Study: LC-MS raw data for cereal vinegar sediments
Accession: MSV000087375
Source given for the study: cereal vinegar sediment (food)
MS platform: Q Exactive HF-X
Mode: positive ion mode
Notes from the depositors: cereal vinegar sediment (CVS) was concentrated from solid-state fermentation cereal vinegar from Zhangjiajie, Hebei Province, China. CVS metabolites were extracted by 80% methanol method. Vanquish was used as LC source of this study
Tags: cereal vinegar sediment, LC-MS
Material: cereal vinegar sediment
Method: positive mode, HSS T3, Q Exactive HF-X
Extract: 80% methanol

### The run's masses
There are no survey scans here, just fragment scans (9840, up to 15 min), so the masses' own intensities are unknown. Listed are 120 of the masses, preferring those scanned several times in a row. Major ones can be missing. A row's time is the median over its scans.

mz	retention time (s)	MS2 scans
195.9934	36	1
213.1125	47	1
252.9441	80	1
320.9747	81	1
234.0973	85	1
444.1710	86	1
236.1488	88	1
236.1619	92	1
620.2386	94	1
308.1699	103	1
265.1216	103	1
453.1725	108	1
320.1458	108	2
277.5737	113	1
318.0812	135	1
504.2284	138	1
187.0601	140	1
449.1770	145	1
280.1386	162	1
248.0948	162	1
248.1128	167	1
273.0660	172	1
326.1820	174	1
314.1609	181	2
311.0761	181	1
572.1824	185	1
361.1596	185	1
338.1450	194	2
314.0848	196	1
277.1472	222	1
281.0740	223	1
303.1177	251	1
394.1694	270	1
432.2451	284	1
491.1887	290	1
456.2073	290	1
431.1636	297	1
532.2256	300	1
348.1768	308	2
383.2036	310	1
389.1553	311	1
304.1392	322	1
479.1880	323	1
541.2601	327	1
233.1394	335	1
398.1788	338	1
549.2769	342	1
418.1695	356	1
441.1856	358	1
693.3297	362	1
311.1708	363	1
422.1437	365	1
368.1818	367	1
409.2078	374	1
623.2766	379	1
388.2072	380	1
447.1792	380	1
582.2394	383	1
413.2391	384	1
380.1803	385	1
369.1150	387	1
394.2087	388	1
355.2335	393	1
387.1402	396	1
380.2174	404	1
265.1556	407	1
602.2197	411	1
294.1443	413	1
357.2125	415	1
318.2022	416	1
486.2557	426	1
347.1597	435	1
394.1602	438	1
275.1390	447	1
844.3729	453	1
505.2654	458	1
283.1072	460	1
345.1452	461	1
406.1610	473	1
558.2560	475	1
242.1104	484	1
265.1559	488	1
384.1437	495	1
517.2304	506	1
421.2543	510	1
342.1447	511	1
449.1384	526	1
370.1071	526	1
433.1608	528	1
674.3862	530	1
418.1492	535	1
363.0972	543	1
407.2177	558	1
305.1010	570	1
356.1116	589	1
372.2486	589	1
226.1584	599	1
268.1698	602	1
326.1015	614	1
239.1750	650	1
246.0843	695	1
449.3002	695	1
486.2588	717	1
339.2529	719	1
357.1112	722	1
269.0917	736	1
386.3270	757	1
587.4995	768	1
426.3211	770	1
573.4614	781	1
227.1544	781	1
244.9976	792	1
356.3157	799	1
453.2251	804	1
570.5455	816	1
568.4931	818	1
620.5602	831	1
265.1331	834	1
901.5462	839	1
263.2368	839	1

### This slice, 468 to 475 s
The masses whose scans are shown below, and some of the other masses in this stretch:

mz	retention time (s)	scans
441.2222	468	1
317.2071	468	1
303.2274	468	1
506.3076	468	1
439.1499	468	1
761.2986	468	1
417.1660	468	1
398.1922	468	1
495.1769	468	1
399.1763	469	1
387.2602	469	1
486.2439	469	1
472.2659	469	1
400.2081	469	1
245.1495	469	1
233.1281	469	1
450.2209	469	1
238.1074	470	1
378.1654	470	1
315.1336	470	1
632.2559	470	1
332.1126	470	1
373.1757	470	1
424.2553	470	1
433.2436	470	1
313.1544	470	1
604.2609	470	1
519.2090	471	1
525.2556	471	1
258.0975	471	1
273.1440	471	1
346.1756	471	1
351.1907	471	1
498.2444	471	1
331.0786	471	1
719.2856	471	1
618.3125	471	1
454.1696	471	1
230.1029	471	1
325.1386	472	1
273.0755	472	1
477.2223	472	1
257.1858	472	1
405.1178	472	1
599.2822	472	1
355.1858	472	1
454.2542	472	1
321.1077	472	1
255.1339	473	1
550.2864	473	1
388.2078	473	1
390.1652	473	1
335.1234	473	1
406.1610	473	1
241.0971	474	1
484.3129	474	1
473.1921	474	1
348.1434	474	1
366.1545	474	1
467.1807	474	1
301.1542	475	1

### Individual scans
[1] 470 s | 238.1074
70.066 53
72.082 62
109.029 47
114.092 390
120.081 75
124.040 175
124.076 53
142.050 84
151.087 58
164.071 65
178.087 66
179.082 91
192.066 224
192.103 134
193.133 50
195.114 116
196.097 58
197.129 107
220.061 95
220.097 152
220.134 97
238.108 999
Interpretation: Assigned ions: 220.097 C12H14NO3+, 192.103 C11H14NO2+, 192.066 C10H10NO3+, 142.050 C6H8NO3+, 124.040 C6H6NO2+, 114.092 C6H12NO+. The ion is C12H16NO4+.

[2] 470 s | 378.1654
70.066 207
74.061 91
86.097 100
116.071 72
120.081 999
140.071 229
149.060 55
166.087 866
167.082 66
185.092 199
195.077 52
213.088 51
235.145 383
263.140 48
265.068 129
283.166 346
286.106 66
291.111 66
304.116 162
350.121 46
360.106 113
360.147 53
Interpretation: Assigned ions: 235.145 C13H19N2O2+, 166.087 C9H12NO2+, 140.071 C7H10NO2+, 120.081 C8H10N+. The ion is C18H24N3O6+.
Candidates for C18H25N3O7 [M+H-H2O]+, with the chance of each: Glu-Thr-Phe, CC(O)C(NC(=O)C(N)CCC(=O)O)C(=O)NC(Cc1ccccc1)C(=O)O: 12%; other: 88%

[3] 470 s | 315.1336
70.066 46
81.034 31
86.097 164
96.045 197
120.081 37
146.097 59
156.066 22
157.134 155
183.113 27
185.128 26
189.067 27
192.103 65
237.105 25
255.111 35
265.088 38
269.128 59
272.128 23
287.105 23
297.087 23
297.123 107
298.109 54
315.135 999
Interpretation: Assigned ions: 298.109 C17H16NO4+, 192.103 C11H14NO2+, 146.097 C10H12N+, 96.045 C5H6NO+, 86.097 C5H12N+, 70.066 C4H8N+. The ion is C17H19N2O4+.

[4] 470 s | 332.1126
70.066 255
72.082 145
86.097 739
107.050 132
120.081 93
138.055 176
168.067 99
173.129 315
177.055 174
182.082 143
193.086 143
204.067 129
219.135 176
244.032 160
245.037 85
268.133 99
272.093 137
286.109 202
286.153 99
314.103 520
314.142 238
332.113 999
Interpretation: Peaks explained: 314.103 C17H16NO5+, 286.109 C16H16NO4+, 86.097 C5H12N+, 70.066 C4H8N+. The ion is C17H18NO6+.

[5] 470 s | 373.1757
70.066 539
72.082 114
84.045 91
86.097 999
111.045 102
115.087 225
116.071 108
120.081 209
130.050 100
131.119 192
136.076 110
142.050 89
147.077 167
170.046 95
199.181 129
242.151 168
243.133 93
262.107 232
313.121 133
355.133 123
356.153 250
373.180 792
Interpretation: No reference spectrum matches. Ranked ion formulas (unconfirmed): C20H25N2O5+ 0.59. The first would be C20H24N2O5 as [M+H]+. Assuming C20H25N2O5+: fragment formulas: 147.077 C5H11N2O3+, 131.119 C6H15N2O+, 120.081 C8H10N+, 115.087 C5H11N2O+, 86.097 C5H12N+, 70.066 C4H8N+.

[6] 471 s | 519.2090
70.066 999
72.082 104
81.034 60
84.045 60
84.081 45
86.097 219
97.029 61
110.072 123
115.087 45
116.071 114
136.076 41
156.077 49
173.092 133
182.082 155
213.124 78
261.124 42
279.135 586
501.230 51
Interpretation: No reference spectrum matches. No formula scored well. Small ions: 173.092 C7H13N2O3+, 116.071 C5H10NO2+, 110.072 C5H8N3+, 86.097 C5H12N+, 70.066 C4H8N+. Often a marker: 86.097 (leucine or isoleucine immonium), 70.066 (proline immonium); isomers are possible.

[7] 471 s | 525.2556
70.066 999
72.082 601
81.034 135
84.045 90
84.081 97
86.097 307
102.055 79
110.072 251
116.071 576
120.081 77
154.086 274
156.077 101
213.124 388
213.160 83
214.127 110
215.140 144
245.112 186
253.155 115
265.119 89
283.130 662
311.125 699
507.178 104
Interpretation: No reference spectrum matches. No formula scored well. Small ions: 116.071 C5H10NO2+, 110.072 C5H8N3+, 86.097 C5H12N+, 72.082 C4H10N+, 70.066 C4H8N+. Often a marker: 110.072 (histidine immonium), 86.097 (leucine or isoleucine immonium), 70.066 (proline immonium); isomers are possible.

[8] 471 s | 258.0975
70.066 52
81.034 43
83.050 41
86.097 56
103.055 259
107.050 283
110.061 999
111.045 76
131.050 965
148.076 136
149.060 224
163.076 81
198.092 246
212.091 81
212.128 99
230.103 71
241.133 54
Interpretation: Peaks explained: 131.050 C9H7O+, 110.061 C6H8NO+, 107.050 C7H7O+, 103.055 C8H7+. [M+H]+ of C11H15NO6; probably O=C(O)CCC(NCc1ccc(CO)o1)C(=O)O or a near isomer.
Candidates for C11H15NO6 [M+H]+, with the chance of each: O=C(O)CCC(NCc1ccc(CO)o1)C(=O)O: 25%; other: 75%

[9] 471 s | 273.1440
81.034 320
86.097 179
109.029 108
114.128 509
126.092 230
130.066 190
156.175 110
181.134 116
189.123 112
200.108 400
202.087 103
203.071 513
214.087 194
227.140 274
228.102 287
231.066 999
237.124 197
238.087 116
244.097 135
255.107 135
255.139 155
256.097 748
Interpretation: Ion formula probably C12H21N2O5+. Another ion of the same compound would help confirm this. Much of the strong signal is not assigned to this ion.

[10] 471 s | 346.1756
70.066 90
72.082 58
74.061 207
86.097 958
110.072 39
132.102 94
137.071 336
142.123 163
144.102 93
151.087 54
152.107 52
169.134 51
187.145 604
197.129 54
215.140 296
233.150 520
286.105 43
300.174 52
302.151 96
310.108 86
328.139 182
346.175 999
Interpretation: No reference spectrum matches. Ranked ion formulas (unconfirmed): C18H24N3O4+ 0.87. The first would be C18H23N3O4 as [M+H]+. Assuming C18H24N3O4+: assigned ions: 215.140 C10H19N2O3+, 187.145 C9H19N2O2+, 142.123 C8H16NO+, 137.071 C7H9N2O+, 86.097 C5H12N+, 74.061 C3H8NO+.

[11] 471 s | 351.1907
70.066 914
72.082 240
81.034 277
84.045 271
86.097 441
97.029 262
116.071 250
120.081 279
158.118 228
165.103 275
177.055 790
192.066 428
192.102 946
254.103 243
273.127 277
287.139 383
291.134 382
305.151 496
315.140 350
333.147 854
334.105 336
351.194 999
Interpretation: Ion formula probably C18H27N2O5+. This scan alone may not settle the call.

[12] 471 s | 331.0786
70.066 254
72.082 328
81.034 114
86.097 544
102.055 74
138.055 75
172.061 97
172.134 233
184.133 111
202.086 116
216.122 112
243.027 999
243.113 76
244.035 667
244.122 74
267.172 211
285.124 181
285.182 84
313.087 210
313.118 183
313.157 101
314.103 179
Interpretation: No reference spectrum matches. No formula scored well. Small ions: 102.055 C4H8NO2+, 86.097 C5H12N+, 81.034 C5H5O+, 72.082 C4H10N+, 70.066 C4H8N+. Often a marker: 86.097 (leucine or isoleucine immonium), 70.066 (proline immonium); isomers are possible.

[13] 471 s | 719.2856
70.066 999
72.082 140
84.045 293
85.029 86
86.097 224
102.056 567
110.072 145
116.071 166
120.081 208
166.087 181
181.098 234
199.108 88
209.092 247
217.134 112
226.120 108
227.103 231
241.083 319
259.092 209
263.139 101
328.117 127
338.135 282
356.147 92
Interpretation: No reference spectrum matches. No formula scored well. Small ions: 120.081 C8H10N+, 102.056 C4H8NO2+, 86.097 C5H12N+, 84.045 C4H6NO+, 70.066 C4H8N+. Often a marker: 120.081 (phenylalanine immonium), 86.097 (leucine or isoleucine immonium), 84.045 (glutamate or glutamine fragment); isomers are possible.

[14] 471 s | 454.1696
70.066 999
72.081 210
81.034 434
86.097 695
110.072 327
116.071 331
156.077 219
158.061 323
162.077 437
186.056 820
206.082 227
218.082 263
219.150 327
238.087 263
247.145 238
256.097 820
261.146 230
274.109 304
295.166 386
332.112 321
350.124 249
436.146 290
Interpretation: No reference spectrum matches. No formula scored well. Small ions: 162.077 C6H12NO4+, 116.071 C5H10NO2+, 86.097 C5H12N+, 81.034 C5H5O+, 70.066 C4H8N+. Often a marker: 86.097 (leucine or isoleucine immonium), 70.066 (proline immonium); isomers are possible.

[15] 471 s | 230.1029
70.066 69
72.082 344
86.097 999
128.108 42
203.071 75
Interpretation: Likely formula C10H15NO5 ([M+H]+, ion C10H16NO5+). Likely class: Carboxylic acids and derivatives.

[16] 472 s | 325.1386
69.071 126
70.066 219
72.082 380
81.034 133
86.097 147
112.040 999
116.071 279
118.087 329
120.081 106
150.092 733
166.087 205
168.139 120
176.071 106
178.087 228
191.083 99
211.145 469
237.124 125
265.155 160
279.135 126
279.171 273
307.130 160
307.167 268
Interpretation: Assigned product ions: 211.145 C11H19N2O2+, 150.092 C9H12NO+, 112.040 C5H6NO2+, 72.082 C4H10N+. Likely formula C15H20N2O6 ([M+H]+, ion C15H21N2O6+).

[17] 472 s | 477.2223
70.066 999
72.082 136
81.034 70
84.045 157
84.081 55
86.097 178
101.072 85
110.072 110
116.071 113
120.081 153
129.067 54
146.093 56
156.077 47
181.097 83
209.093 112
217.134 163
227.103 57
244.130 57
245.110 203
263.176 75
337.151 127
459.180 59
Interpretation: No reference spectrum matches. No formula scored well. Small ions: 120.081 C8H10N+, 116.071 C5H10NO2+, 86.097 C5H12N+, 72.082 C4H10N+, 70.066 C4H8N+. Often a marker: 120.081 (phenylalanine immonium), 86.097 (leucine or isoleucine immonium), 70.066 (proline immonium); isomers are possible.

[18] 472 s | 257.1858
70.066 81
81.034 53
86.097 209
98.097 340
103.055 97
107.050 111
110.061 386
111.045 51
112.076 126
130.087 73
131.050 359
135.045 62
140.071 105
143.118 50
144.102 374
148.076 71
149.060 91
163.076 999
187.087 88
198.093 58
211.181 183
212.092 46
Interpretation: Fragment formulas: 144.102 C7H14NO2+, 131.050 C9H7O+, 110.061 C6H8NO+. Likely formula C13H24N2O3 ([M+H]+, ion C13H25N2O3+). Likely class: Carboxylic acids and derivatives.

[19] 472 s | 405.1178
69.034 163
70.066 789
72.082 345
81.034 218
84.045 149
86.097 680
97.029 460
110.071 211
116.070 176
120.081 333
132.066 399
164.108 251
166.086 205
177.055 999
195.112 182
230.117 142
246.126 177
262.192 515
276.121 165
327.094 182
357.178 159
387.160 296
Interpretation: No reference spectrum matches. No formula scored well. Small ions: 132.066 C5H10NO3+, 97.029 C5H5O2+, 86.097 C5H12N+, 72.082 C4H10N+, 70.066 C4H8N+. Often a marker: 86.097 (leucine or isoleucine immonium), 70.066 (proline immonium); isomers are possible.

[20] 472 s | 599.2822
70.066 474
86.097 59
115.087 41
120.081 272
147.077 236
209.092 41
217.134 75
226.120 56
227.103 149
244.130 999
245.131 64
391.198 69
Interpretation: Assigned ions: 244.130 C10H18N3O4+, 120.081 C8H10N+, 70.066 C4H8N+. Likely formula C29H38N6O8 ([M+H]+, ion C29H39N6O8+).
Candidates for C29H38N6O8 [M+H]+, with the chance of each: NC(=O)CCC(NC(=O)C1CCCN1C(=O)C(Cc1ccccc1)NC(=O)C1CCCN1C(=O)C1CCC(=O)N1)C(=O)O (in silico): 11%; other: 89%

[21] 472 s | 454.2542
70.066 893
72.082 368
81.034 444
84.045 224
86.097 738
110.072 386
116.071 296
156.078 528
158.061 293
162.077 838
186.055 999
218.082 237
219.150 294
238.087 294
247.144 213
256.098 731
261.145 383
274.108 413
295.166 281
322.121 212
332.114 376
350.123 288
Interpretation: Ion formula probably C22H36N3O7+. Another ion of the same compound would help confirm this.

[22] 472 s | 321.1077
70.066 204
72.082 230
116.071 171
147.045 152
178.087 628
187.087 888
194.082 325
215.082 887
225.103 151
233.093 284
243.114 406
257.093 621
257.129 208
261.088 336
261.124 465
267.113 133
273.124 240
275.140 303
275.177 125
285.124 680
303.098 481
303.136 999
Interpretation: Likely metal adduct ion.

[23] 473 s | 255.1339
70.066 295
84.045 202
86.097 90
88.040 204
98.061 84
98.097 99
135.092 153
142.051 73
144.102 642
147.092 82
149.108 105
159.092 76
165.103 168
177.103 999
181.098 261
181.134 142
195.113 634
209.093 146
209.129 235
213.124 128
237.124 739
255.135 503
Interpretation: Peaks explained: 237.124 C12H17N2O3+, 195.113 C10H15N2O2+, 181.098 C9H13N2O2+, 177.103 C10H13N2O+, 144.102 C7H14NO2+, 70.066 C4H8N+. The ion is C12H19N2O4+.

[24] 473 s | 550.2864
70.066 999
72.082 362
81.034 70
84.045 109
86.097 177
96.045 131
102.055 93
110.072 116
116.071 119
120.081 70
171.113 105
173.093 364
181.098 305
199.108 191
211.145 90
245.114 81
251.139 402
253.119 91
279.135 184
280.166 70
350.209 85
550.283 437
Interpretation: Peaks explained: 251.139 C13H19N2O3+, 70.066 C4H8N+. Ion formula probably C26H40N5O8+.

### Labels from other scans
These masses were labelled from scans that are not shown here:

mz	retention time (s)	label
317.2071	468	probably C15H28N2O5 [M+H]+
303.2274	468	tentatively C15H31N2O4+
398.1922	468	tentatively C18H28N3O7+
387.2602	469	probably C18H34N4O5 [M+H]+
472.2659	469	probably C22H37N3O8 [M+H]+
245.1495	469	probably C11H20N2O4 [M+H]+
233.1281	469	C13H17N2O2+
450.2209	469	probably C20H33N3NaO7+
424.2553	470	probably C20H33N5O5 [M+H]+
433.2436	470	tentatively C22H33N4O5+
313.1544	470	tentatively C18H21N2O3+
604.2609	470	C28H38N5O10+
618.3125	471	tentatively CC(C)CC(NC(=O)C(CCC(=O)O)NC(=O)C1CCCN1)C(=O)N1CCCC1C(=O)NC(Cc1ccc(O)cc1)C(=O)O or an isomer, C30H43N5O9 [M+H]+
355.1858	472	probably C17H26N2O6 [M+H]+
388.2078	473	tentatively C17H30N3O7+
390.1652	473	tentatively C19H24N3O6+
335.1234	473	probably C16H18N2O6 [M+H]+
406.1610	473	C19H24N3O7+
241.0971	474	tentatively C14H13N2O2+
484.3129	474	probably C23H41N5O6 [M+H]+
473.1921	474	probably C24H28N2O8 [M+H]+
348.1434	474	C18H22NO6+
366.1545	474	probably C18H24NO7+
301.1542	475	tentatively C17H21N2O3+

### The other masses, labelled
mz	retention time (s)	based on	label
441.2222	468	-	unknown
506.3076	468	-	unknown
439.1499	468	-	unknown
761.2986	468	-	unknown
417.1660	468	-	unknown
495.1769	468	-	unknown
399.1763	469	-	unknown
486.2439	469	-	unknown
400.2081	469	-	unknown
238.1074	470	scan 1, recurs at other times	C12H16NO4+ (perhaps background, or a peak's tail)
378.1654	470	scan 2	C18H24N3O6+
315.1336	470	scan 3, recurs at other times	C17H19N2O4+ (perhaps background, or a peak's tail)
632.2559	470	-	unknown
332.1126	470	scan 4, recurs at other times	C17H18NO6+ (perhaps background, or a peak's tail)
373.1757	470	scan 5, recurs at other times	unknown (perhaps background, or a peak's tail)
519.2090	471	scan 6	unknown
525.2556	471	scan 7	unknown
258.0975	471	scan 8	likely O=C(O)CCC(NCc1ccc(CO)o1)C(=O)O or an isomer, C11H15NO6 [M+H]+
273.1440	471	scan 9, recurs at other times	tentatively C12H21N2O5+ (the spectrum may be mixed) (perhaps background, or a peak's tail)
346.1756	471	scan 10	unknown
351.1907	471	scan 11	tentatively C18H27N2O5+
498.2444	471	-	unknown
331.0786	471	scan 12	unknown
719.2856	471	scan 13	unknown
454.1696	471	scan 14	unknown
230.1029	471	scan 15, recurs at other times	probably C10H15NO5 [M+H]+ (perhaps background, or a peak's tail)
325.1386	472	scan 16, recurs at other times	probably C15H20N2O6 [M+H]+ (perhaps background, or a peak's tail)
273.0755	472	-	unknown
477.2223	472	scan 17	unknown
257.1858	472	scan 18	probably C13H24N2O3 [M+H]+
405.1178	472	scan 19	unknown
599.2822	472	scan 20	probably C29H38N6O8 [M+H]+
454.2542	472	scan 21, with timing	probably [M+H-H2O]+ of the molecule that gives 472.2659 (C22H37N3O8)
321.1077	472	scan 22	probably a metal adduct ion
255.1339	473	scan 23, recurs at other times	C12H19N2O4+ (perhaps background, or a peak's tail)
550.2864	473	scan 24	tentatively C26H40N5O8+
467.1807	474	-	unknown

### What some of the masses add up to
- At 469 s, 2 masses probably come from one molecule, C22H37N3O8: 472.2659 [M+H]+ and 454.2542 [M+H-H2O]+.